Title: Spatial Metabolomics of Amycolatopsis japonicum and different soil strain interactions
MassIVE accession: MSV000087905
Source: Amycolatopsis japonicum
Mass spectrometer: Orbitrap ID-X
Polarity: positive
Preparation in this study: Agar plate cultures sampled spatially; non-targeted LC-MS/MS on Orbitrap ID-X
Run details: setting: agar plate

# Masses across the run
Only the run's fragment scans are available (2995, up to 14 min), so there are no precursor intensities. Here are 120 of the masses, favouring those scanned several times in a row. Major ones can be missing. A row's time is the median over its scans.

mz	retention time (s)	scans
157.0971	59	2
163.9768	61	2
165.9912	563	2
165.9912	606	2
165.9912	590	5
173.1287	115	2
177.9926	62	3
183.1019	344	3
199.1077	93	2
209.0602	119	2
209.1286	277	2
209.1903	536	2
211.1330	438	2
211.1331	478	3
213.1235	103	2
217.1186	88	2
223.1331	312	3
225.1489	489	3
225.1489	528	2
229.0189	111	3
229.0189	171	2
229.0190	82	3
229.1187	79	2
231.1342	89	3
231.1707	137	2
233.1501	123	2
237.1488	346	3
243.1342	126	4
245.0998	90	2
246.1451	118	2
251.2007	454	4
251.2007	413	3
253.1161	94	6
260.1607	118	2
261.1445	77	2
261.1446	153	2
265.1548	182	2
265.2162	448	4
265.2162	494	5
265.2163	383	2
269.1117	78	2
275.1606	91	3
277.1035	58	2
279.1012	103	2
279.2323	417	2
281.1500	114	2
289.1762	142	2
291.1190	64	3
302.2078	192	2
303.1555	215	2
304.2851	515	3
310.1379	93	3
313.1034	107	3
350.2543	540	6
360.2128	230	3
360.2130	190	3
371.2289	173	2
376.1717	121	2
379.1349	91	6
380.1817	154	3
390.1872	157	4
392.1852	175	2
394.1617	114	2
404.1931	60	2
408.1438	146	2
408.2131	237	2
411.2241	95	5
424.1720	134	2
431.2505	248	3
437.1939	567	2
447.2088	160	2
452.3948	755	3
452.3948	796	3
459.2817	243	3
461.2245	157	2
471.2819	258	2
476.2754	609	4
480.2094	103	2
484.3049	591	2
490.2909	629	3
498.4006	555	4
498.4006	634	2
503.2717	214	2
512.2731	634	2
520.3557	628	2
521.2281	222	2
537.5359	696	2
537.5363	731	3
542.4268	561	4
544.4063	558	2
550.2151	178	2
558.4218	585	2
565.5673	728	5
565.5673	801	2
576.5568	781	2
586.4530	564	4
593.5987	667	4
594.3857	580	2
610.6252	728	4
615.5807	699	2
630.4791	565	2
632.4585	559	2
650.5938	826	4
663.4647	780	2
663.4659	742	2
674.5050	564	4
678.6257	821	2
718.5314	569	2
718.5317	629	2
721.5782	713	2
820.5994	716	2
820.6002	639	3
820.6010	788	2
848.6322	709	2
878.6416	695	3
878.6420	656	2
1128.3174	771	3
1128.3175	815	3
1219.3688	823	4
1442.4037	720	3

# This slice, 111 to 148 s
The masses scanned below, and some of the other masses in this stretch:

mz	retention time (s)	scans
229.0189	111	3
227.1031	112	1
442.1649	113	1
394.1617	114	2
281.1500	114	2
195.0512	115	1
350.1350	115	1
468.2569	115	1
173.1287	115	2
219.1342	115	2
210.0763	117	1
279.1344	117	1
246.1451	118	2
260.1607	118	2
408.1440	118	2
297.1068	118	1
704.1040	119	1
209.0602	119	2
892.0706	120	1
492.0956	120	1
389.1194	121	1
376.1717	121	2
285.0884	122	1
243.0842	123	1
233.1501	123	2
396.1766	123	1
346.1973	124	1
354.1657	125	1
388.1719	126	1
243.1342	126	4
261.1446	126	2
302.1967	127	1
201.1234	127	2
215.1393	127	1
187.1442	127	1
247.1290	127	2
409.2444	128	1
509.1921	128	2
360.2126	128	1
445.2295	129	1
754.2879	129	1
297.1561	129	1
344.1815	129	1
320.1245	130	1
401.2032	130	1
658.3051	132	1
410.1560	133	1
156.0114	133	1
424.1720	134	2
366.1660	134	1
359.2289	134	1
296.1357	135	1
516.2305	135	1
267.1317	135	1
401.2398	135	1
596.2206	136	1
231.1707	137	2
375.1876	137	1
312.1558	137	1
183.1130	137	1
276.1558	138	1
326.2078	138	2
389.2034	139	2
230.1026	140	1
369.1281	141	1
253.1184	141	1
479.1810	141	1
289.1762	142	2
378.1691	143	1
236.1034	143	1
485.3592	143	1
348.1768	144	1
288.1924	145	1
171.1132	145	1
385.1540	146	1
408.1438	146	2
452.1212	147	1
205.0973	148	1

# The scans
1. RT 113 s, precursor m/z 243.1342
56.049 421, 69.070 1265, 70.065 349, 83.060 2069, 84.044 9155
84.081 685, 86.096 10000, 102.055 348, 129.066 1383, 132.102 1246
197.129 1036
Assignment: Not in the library, but it fragments like Pro-ile (CCC(C)C(NC(=O)C1CCCN1)C(=O)O) offset by +13.9793 = +O -H2. Formula C11H18N2O4, [M+H]+. The scaffold is a hypothesis.
Peaks:
- 197.129 = C10H17N2O2+ (loss of CH2O2)
- 132.102 = C6H14NO2+
- 86.096 = C5H12N+
- 84.081 = C5H10N+
- 84.044 = C4H6NO+
- 70.065 = C4H8N+
- 69.070 = C5H9+

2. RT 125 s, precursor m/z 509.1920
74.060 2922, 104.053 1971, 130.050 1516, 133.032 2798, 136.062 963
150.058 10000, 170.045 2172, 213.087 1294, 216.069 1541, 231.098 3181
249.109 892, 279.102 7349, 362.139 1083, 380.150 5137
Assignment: Ion C19H33N4O10S+, likely [M+H]+ of C19H32N4O10S; structure open. Estimated probability 0.99.
Peaks:
- 249.109 = C9H17N2O6+
- 216.069 = C9H14NO3S+
- 213.087 = C9H13N2O4+
- 170.045 = C7H8NO4+
- 150.058 = C5H12NO2S+
- 133.032 = C5H9O2S+
- 130.050 = C5H8NO3+
- 104.053 = C4H10NS+
- 74.060 = C3H8NO+

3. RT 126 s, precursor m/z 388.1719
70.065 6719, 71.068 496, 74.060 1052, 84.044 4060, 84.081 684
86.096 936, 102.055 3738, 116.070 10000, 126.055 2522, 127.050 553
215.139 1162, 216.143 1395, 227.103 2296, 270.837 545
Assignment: Ion C16H26N3O8+, likely [M+H]+ of C16H25N3O8; structure open. Estimated probability 0.99.
Peaks:
- 227.103 = C10H15N2O4+
- 215.139 = C10H19N2O3+
- 127.050 = C5H7N2O2+
- 126.055 = C6H8NO2+
- 116.070 = C5H10NO2+
- 102.055 = C4H8NO2+
- 86.096 = C5H12N+
- 84.081 = C5H10N+
- 84.044 = C4H6NO+
- 74.060 = C3H8NO+
- 70.065 = C4H8N+

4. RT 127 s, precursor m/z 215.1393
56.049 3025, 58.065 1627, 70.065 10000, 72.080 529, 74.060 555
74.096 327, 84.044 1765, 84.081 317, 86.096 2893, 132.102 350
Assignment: [M+H]+ of C10H18N2O3. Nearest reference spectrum H-Pro-Val-OH, CC(C)C(NC(=O)C1CCCN1)C(=O)O; the fit is partial, so an isomer is as likely.
Peaks:
- 86.096 = C5H12N+
- 84.081 = C5H10N+
- 84.044 = C4H6NO+
- 74.096 = C4H12N+
- 74.060 = C3H8NO+
- 72.080 = C4H10N+
- 70.065 = C4H8N+

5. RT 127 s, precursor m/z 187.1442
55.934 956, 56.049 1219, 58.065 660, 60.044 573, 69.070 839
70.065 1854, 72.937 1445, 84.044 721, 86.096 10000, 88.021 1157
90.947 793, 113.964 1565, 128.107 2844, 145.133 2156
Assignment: The ion is C9H19N2O2+. Possibly formed in the source. Estimated probability 0.99.
Peaks:
- 145.133 = C7H17N2O+ (loss of C2H2O)
- 128.107 = C7H14NO+ (loss of C2H5NO)
- 86.096 = C5H12N+
- 84.044 = C4H6NO+
- 70.065 = C4H8N+
- 69.070 = C5H9+
- 60.044 = C2H6NO+
- 58.065 = C3H8N+
- 56.049 = C3H6N+

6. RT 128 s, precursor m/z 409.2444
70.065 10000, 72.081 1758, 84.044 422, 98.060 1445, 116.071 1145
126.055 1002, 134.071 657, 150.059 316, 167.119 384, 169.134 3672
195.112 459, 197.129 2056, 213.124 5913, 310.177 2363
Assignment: Ion C20H33N4O5+, likely [M+H]+ of C20H32N4O5; structure open. Estimated probability 0.98.
Peaks:
- 213.124 = C10H17N2O3+
- 197.129 = C10H17N2O2+
- 195.112 = C10H15N2O2+
- 169.134 = C9H17N2O+
- 134.071 = C7H8N3+
- 126.055 = C6H8NO2+
- 116.071 = C5H10NO2+
- 98.060 = C5H8NO+
- 84.044 = C4H6NO+
- 72.081 = C4H10N+
- 70.065 = C4H8N+
Chance of each structure for C20H32N4O5 [M+H]+:
- CC(C)C(N)C(=O)N1CCCC1C(=O)N1CCCC1C(=O)N1CCCC1C(=O)O (in silico), p=22%
- other, p=78%

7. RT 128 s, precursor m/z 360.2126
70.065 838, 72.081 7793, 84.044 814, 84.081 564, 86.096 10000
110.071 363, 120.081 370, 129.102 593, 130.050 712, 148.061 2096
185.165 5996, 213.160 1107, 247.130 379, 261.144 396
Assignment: Ion C16H30N3O6+, likely [M+H]+ of C16H29N3O6; structure open. Estimated probability 0.98.
Peaks:
- 213.160 = C11H21N2O2+
- 185.165 = C10H21N2O+
- 148.061 = C5H10NO4+
- 130.050 = C5H8NO3+
- 129.102 = C6H13N2O+
- 86.096 = C5H12N+
- 84.081 = C5H10N+
- 84.044 = C4H6NO+
- 72.081 = C4H10N+
- 70.065 = C4H8N+
Chance of each structure for C16H29N3O6 [M+H]+:
- Ile-Val-Glu, CCC(C)C(N)C(=O)NC(C(=O)NC(CCC(=O)O)C(=O)O)C(C)C, p=48%
- Leu-Val-Glu, CC(C)CC(N)C(=O)NC(C(=O)NC(CCC(=O)O)C(=O)O)C(C)C, p=6%
- Val-Ile-Glu, CCC(C)C(NC(=O)C(N)C(C)C)C(=O)NC(CCC(=O)O)C(=O)O, p=4%
- other, p=42%

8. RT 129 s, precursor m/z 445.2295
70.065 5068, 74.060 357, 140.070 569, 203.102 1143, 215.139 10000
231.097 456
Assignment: Ion C19H33N4O8+, likely [M+H]+ of C19H32N4O8; structure open. Estimated probability 1.00.
Peaks:
- 231.097 = C9H15N2O5+
- 215.139 = C10H19N2O3+
- 203.102 = C8H15N2O4+
- 140.070 = C7H10NO2+
- 70.065 = C4H8N+
Chance of each structure for C19H32N4O8 [M+H]+:
- CC(C)C(NC(=O)C1CCCN1C(=O)C(CCC(=O)O)NC(=O)C(N)C(C)O)C(=O)O (in silico), p=16%
- other, p=84%

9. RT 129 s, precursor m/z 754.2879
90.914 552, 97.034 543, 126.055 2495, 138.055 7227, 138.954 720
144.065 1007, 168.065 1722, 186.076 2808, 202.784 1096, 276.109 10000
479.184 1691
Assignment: The ion is C30H48N3O19+. Estimated probability 0.91.
Peaks:
- 186.076 = C8H12NO4+
- 168.065 = C8H10NO3+
- 144.065 = C6H10NO3+
- 138.055 = C7H8NO2+
- 126.055 = C6H8NO2+

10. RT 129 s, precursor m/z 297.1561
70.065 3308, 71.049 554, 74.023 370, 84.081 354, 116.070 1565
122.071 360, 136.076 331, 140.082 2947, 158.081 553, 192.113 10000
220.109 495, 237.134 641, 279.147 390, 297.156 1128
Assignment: Ion C13H21N4O4+, likely [M+H]+ of C13H20N4O4; structure open. Estimated probability 0.93. Likely class: Carboxylic acids and derivatives.
Peaks:
- 297.156 = C13H21N4O4+ (precursor)
- 237.134 = C11H17N4O2+ (loss of C2H4O2)
- 220.109 = C11H14N3O2+ (loss of C2H7NO2)
- 192.113 = C10H14N3O+
- 158.081 = C7H12NO3+
- 140.082 = C6H10N3O+
- 116.070 = C5H10NO2+
- 71.049 = C4H7O+
- 70.065 = C4H8N+
Chance of each structure for C13H20N4O4 [M+H]+:
- CC(=O)NC(CCCNc1nc(C)c(O)c(C)n1)C(=O)O (in silico), p=12%
- CC(=O)NC(CCCNc1nc(C)cc(CO)n1)C(=O)O (in silico), p=8%
- other, p=80%

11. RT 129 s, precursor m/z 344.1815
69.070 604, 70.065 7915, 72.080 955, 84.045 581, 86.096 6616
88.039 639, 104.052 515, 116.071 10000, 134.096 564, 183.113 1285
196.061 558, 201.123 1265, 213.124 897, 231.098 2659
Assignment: Ion C15H26N3O6+, likely [M+H]+ of C15H25N3O6; structure open. Estimated probability 0.98.
Peaks:
- 231.098 = C9H15N2O5+
- 213.124 = C10H17N2O3+
- 201.123 = C9H17N2O3+
- 196.061 = C9H10NO4+
- 183.113 = C9H15N2O2+
- 134.096 = C9H12N+
- 116.071 = C5H10NO2+
- 88.039 = C3H6NO2+
- 86.096 = C5H12N+
- 84.045 = C4H6NO+
- 72.080 = C4H10N+
- 70.065 = C4H8N+
- 69.070 = C5H9+
Chance of each structure for C15H25N3O6 [M+H]+:
- Ile-Asp-Pro, CCC(C)C(N)C(=O)NC(CC(=O)O)C(=O)N1CCCC1C(=O)O, p=49%
- Leu-Asp-Pro, CC(C)CC(N)C(=O)NC(CC(=O)O)C(=O)N1CCCC1C(=O)O, p=11%
- other, p=40%

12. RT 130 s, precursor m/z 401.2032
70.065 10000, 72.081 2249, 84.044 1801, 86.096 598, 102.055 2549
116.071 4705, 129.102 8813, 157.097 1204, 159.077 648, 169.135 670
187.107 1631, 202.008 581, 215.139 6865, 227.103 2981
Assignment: Ion C17H29N4O7+, likely [M+H]+ of C17H28N4O7; structure open. Estimated probability 0.92.
Peaks:
- 227.103 = C10H15N2O4+
- 215.139 = C10H19N2O3+
- 187.107 = C8H15N2O3+
- 159.077 = C6H11N2O3+
- 157.097 = C7H13N2O2+
- 129.102 = C6H13N2O+
- 116.071 = C5H10NO2+
- 102.055 = C4H8NO2+
- 86.096 = C5H12N+
- 84.044 = C4H6NO+
- 72.081 = C4H10N+
- 70.065 = C4H8N+
Chance of each structure for C17H28N4O7 [M+H]+:
- CC(C)C(NC(=O)C1CCCN1C(=O)C(CCC(=O)O)NC(=O)CN)C(=O)O (in silico), p=13%
- other, p=87%

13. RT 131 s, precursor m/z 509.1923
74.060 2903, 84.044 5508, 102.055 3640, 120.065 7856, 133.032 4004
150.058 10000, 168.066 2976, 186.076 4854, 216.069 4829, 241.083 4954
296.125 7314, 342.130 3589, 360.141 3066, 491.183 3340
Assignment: Ion C19H33N4O10S+, likely [M+H]+ of C19H32N4O10S; structure open. Estimated probability 0.93.
Peaks:
- 241.083 = C10H13N2O5+
- 216.069 = C9H14NO3S+
- 186.076 = C8H12NO4+
- 168.066 = C8H10NO3+
- 150.058 = C5H12NO2S+
- 133.032 = C5H9O2S+
- 120.065 = C4H10NO3+
- 102.055 = C4H8NO2+
- 84.044 = C4H6NO+
- 74.060 = C3H8NO+

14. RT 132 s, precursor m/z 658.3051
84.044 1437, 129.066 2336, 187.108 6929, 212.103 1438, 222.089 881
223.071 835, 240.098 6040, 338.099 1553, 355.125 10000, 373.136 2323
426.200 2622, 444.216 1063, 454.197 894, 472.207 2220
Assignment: By mass alone: 129.066 C5H9N2O2+, 84.044 C4H6NO+. No formula scored well. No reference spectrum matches.

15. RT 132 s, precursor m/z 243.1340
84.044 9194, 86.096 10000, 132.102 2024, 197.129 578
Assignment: The ion is C11H19N2O4+. Estimated probability 1.00.
Peaks:
- 197.129 = C10H17N2O2+ (loss of CH2O2)
- 132.102 = C6H14NO2+
- 86.096 = C5H12N+
- 84.044 = C4H6NO+

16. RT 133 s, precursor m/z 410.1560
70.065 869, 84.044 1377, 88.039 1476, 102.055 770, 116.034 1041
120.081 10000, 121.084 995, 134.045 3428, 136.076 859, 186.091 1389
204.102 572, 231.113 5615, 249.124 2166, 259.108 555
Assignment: Tentatively Glu-Phe-Asp, NC(CCC(=O)O)C(=O)NC(Cc1ccccc1)C(=O)NC(CC(=O)O)C(=O)O or a related isomer (C18H23N3O8, [M+H]+). Estimated probability 0.67. Likely class: Polypeptides.
Peaks:
- 259.108 = C14H15N2O3+
- 249.124 = C13H17N2O3+
- 231.113 = C13H15N2O2+
- 204.102 = C12H14NO2+
- 186.091 = C12H12NO+
- 136.076 = C8H10NO+
- 134.045 = C4H8NO4+
- 120.081 = C8H10N+
- 116.034 = C4H6NO3+
- 102.055 = C4H8NO2+
- 88.039 = C3H6NO2+
- 84.044 = C4H6NO+
- 70.065 = C4H8N+

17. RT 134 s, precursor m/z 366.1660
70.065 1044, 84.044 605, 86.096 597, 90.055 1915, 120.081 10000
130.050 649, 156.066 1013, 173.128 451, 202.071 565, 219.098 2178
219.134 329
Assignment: Ion C17H24N3O6+, likely [M+H]+ of C17H23N3O6; structure open. Estimated probability 0.97.
Peaks:
- 219.098 = C8H15N2O5+
- 202.071 = C8H12NO5+
- 173.128 = C8H17N2O2+
- 156.066 = C7H10NO3+
- 130.050 = C5H8NO3+
- 120.081 = C8H10N+
- 90.055 = C3H8NO2+
- 86.096 = C5H12N+
- 84.044 = C4H6NO+
- 70.065 = C4H8N+
Chance of each structure for C17H23N3O6 [M+H]+:
- CC(NC(=O)CCC(NC(=O)C(N)Cc1ccccc1)C(=O)O)C(=O)O (in silico), p=16%
- other, p=84%

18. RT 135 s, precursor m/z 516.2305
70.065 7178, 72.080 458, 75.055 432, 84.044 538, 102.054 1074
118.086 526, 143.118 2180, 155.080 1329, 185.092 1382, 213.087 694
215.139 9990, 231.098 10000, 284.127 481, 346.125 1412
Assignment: Ion C21H34N5O10+, likely [M+H]+ of C21H33N5O10; structure open. Estimated probability 1.00.
Peaks:
- 346.125 = C13H20N3O8+
- 231.098 = C9H15N2O5+
- 215.139 = C10H19N2O3+
- 213.087 = C9H13N2O4+
- 185.092 = C8H13N2O3+
- 155.080 = C5H9N5O+•
- 143.118 = C7H15N2O+
- 118.086 = C5H12NO2+
- 102.054 = C4H8NO2+
- 84.044 = C4H6NO+
- 75.055 = C2H7N2O+
- 72.080 = C4H10N+
- 70.065 = C4H8N+

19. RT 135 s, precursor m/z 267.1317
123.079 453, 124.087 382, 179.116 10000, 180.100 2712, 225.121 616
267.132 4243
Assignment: Ion C11H20N2NaO4+, likely [M+Na]+ of C11H20N2O4; structure open. Estimated probability 0.99.
Peaks:
- 267.132 = C11H20N2NaO4+ (precursor)
- 225.121 = C9H18N2NaO3+ (loss of C2H2O)
- 180.100 = C8H15NNaO2+ (loss of C3H5NO2)
- 179.116 = C8H16N2NaO+ (loss of C3H4O3)
Chance of each structure for C11H20N2O4 [M+Na]+:
- CC(=O)NCCCCCC(NC(C)=O)C(=O)O (in silico), p=8%
- CC(=O)NC(CCCCN(C)C(C)=O)C(=O)O (in silico), p=7%
- other, p=85%

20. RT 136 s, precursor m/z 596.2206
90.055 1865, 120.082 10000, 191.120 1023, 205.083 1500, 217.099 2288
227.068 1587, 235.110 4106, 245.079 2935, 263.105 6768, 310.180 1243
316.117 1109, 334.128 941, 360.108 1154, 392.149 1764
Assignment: Ion C25H34N5O12+, likely [M+H]+ of C25H33N5O12; structure open. Estimated probability 0.90.
Peaks:
- 392.149 = C23H22NO5+
- 360.108 = C18H18NO7+
- 334.128 = C17H20NO6+
- 316.117 = C17H18NO5+
- 310.180 = C20H24NO2+
- 263.105 = C16H13N3O+•
- 245.079 = C12H11N3O3+•
- 235.110 = C15H13N3+•
- 227.068 = C12H9N3O2+•
- 205.083 = C10H11N3O2+•
- 120.082 = C8H10N+
- 90.055 = C3H8NO2+

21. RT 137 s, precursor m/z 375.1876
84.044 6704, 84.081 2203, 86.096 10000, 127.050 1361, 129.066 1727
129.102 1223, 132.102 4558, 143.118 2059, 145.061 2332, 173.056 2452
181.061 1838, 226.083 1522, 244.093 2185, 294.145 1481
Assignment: Ion C15H27N4O7+, likely [M+H]+ of C15H26N4O7; structure open. Estimated probability 0.94.
Peaks:
- 294.145 = C14H20N3O4+
- 244.093 = C9H14N3O5+
- 226.083 = C9H12N3O4+
- 181.061 = C8H9N2O3+
- 173.056 = C6H9N2O4+
- 145.061 = C5H9N2O3+
- 143.118 = C7H15N2O+
- 132.102 = C6H14NO2+
- 129.102 = C6H13N2O+
- 129.066 = C5H9N2O2+
- 127.050 = C5H7N2O2+
- 86.096 = C5H12N+
- 84.081 = C5H10N+
- 84.044 = C4H6NO+

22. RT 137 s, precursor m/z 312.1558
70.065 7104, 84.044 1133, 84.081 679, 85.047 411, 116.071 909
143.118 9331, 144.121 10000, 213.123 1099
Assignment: Ion C14H22N3O5+, likely [M+H]+ of C14H21N3O5; structure open. Another ion of the same compound would help confirm this. Estimated probability 0.91.
Peaks:
- 213.123 = C10H17N2O3+ (loss of C4H5NO2)
- 143.118 = C7H15N2O+
- 116.071 = C5H10NO2+
- 84.081 = C5H10N+
- 84.044 = C4H6NO+
- 70.065 = C4H8N+

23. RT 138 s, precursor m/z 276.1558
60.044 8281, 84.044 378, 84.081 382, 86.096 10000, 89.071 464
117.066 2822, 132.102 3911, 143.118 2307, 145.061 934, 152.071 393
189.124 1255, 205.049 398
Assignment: Ion C11H22N3O5+, likely [M+H]+ of C11H21N3O5; structure open. Estimated probability 0.98.
Peaks:
- 189.124 = C8H17N2O3+ (loss of C3H5NO2)
- 145.061 = C5H9N2O3+
- 143.118 = C7H15N2O+
- 132.102 = C6H14NO2+
- 117.066 = C4H9N2O2+
- 89.071 = C3H9N2O+
- 86.096 = C5H12N+
- 60.044 = C2H6NO+
Chance of each structure for C11H21N3O5 [M+H]+:
- Ser-Gly-Leu, CC(C)CC(NC(=O)CNC(=O)C(N)CO)C(=O)O, p=45%
- Ser-Gly-Ile, CCC(C)C(NC(=O)CNC(=O)C(N)CO)C(=O)O, p=5%
- other, p=50%

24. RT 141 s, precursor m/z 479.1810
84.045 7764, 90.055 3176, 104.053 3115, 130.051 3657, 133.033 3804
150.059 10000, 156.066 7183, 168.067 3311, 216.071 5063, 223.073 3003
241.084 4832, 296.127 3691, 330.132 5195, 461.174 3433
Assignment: Ion C18H31N4O9S+, likely [M+H]+ of C18H30N4O9S; structure open. Estimated probability 0.99.
Peaks:
- 330.132 = C10H24N3O7S+
- 296.127 = C10H22N3O5S+
- 223.073 = C13H9N3O+•
- 216.071 = C5H14NO8+
- 133.033 = C5H9O2S+
- 130.051 = C5H8NO3+
- 104.053 = C4H10NS+
- 90.055 = C3H8NO2+
- 84.045 = C4H6NO+
Chance of each structure for C18H30N4O9S [M+H]+:
- CSCCC(NC(=O)CCC(NC(=O)C(N)CCC(=O)NC(C)C(=O)O)C(=O)O)C(=O)O (in silico), p=8%
- CSCCC(NC(=O)CCC(N)C(=O)NC(CCC(=O)NC(C)C(=O)O)C(=O)O)C(=O)O (in silico), p=5%
- other, p=87%

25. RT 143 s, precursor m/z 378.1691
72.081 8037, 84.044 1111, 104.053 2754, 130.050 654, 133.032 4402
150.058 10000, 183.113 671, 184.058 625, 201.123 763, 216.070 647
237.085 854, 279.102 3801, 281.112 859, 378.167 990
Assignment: Ion C15H28N3O6S+, likely [M+H]+ of C15H27N3O6S; structure open. Estimated probability 0.93.
Peaks:
- 378.167 = C15H28N3O6S+ (precursor)
- 281.112 = C13H17N2O5+
- 216.070 = C9H14NO3S+
- 201.123 = C9H17N2O3+
- 183.113 = C9H15N2O2+
- 150.058 = C5H12NO2S+
- 133.032 = C5H9O2S+
- 130.050 = C5H8NO3+
- 104.053 = C4H10NS+
- 84.044 = C4H6NO+
- 72.081 = C4H10N+
Chance of each structure for C15H27N3O6S [M+H]+:
- CSCCC(NC(=O)CCC(NC(=O)C(N)C(C)C)C(=O)O)C(=O)O (in silico), p=22%
- other, p=78%

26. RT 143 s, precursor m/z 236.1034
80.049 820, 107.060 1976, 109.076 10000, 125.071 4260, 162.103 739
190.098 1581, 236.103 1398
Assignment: Ion C11H14N3O3+, likely [M+H]+ of C11H13N3O3; structure open. Estimated probability 0.76.
Peaks:
- 236.103 = C11H14N3O3+ (precursor)
- 190.098 = C10H12N3O+ (loss of CH2O2)
- 162.103 = C9H12N3+ (loss of C2H2O3)
- 125.071 = C6H9N2O+
- 109.076 = C6H9N2+
- 107.060 = C6H7N2+
- 80.049 = C5H6N+
Chance of each structure for C11H13N3O3 [M+H]+:
- Cc1cnc(CN2C(=O)CCC2C(=O)O)cn1 (in silico), p=14%
- Cc1nccnc1CN1C(=O)CCC1C(=O)O (in silico), p=3%
- other, p=83%

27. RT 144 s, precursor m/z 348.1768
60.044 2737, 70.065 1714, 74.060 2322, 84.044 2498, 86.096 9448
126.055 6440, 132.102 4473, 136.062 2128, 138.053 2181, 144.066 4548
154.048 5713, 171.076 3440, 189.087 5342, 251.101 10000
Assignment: Ion C14H26N3O7+, likely [M+H]+ of C14H25N3O7; structure open. Estimated probability 0.99.
Peaks:
- 189.087 = C7H13N2O4+
- 171.076 = C7H11N2O3+
- 144.066 = C6H10NO3+
- 132.102 = C6H14NO2+
- 126.055 = C6H8NO2+
- 86.096 = C5H12N+
- 84.044 = C4H6NO+
- 74.060 = C3H8NO+
- 70.065 = C4H8N+
- 60.044 = C2H6NO+

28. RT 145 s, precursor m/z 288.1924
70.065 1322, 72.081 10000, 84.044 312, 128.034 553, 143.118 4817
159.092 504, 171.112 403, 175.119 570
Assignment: Tentatively Val-Ala-Val, CC(NC(=O)C(N)C(C)C)C(=O)NC(C(=O)O)C(C)C or a related isomer (C13H25N3O4, [M+H]+). Estimated probability 0.50. Likely class: Polypeptides.
Peaks:
- 171.112 = C8H15N2O2+
- 159.092 = C10H11N2+
- 143.118 = C7H15N2O+
- 128.034 = C5H6NO3+
- 72.081 = C4H10N+
- 70.065 = C4H8N+

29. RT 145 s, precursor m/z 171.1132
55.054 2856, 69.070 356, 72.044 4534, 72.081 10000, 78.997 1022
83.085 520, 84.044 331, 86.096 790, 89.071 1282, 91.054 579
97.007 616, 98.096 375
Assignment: The ion is C8H15N2O2+. Possibly formed in the source. Estimated probability 1.00.
Peaks:
- 91.054 = C7H7+
- 89.071 = C3H9N2O+ (loss of C5H6O)
- 86.096 = C5H12N+ (loss of C3H3NO2)
- 83.085 = C6H11+ (loss of C2H4N2O2)
- 72.081 = C4H10N+ (loss of C4H5NO2)
- 72.044 = C3H6NO+ (loss of C5H9NO)
- 55.054 = C4H7+

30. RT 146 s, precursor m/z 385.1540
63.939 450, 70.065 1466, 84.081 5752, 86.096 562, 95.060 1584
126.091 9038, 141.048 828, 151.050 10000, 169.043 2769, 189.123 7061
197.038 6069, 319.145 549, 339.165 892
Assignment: By mass alone: 126.091 C7H12NO+, 95.060 C5H7N2+, 86.096 C5H12N+, 84.081 C5H10N+, 70.065 C4H8N+. Formula candidates: C16H25N4O5S+, score 0.30. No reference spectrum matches.

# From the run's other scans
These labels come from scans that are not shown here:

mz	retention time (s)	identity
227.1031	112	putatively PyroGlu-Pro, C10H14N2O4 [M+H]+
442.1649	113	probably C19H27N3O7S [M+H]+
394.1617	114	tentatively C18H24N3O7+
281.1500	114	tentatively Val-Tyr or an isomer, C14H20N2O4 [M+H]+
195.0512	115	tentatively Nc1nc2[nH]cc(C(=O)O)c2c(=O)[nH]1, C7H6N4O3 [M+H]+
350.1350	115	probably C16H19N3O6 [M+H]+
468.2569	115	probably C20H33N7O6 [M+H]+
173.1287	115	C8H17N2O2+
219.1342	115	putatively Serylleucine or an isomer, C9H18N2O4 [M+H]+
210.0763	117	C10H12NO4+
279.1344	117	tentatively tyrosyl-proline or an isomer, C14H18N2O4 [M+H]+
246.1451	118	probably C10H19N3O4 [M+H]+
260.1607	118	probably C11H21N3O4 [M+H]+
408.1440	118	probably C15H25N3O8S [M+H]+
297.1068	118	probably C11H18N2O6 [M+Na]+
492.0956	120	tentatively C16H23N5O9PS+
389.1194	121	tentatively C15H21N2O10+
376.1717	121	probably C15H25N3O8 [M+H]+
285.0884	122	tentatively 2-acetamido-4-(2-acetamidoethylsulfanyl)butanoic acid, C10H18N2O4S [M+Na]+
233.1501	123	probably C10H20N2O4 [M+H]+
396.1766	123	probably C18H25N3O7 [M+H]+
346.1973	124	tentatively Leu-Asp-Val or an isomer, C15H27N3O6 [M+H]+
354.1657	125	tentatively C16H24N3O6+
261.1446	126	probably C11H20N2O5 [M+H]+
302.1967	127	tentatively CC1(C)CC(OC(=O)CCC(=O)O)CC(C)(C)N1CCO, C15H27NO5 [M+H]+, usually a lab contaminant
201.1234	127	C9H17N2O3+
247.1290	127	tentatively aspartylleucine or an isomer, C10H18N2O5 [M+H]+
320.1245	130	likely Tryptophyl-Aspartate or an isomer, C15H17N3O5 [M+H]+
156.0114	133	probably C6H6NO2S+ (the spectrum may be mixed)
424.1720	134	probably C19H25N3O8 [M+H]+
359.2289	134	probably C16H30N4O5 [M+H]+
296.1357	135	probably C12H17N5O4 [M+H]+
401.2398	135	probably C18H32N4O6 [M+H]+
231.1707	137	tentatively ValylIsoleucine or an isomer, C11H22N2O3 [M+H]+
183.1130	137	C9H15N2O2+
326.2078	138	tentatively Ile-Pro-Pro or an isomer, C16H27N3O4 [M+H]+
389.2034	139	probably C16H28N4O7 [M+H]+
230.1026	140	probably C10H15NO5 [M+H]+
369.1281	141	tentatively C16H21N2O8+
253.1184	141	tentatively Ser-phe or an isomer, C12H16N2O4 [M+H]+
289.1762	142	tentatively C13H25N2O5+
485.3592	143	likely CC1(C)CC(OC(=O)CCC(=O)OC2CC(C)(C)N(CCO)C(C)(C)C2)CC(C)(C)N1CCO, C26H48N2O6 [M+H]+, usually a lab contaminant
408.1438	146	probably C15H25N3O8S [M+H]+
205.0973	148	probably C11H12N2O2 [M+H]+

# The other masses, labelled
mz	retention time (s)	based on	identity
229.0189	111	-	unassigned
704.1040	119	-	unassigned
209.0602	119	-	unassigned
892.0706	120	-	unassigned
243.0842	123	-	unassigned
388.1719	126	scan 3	probably C16H25N3O8 [M+H]+
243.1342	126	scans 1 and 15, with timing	probably [M+H-H2O]+ of the molecule that gives 261.1446 (C11H20N2O5)
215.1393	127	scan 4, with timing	tentatively H-Pro-Val-OH or an isomer, C10H18N2O3 [M+H]+, though it may just be [M+H-H2O]+ of the molecule that gives 233.1501 (C10H20N2O4)
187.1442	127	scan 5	C9H19N2O2+
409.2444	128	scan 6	probably C20H32N4O5 [M+H]+
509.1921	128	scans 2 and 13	probably C19H32N4O10S [M+H]+
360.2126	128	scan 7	probably C16H29N3O6 [M+H]+
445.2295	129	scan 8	probably C19H32N4O8 [M+H]+
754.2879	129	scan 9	C30H48N3O19+
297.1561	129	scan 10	probably C13H20N4O4 [M+H]+
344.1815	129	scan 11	probably C15H25N3O6 [M+H]+
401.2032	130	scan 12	probably C17H28N4O7 [M+H]+
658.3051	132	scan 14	unassigned
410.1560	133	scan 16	tentatively Glu-Phe-Asp or an isomer, C18H23N3O8 [M+H]+
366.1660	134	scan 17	probably C17H23N3O6 [M+H]+
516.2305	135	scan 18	probably C21H33N5O10 [M+H]+
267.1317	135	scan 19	probably C11H20N2O4 [M+Na]+
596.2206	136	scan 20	probably C25H33N5O12 [M+H]+
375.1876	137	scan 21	probably C15H26N4O7 [M+H]+
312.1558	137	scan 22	probably C14H21N3O5 [M+H]+
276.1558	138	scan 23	probably C11H21N3O5 [M+H]+
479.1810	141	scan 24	probably C18H30N4O9S [M+H]+
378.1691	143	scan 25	probably C15H27N3O6S [M+H]+
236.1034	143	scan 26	probably C11H13N3O3 [M+H]+
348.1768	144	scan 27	probably C14H25N3O7 [M+H]+
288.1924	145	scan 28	tentatively Val-Ala-Val or an isomer, C13H25N3O4 [M+H]+
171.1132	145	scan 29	C8H15N2O2+
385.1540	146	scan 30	unassigned
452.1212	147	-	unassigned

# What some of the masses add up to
- At 126 s, 2 masses probably come from one molecule, C11H20N2O5: 261.1446 [M+H]+ and 243.1342 [M+H-H2O]+.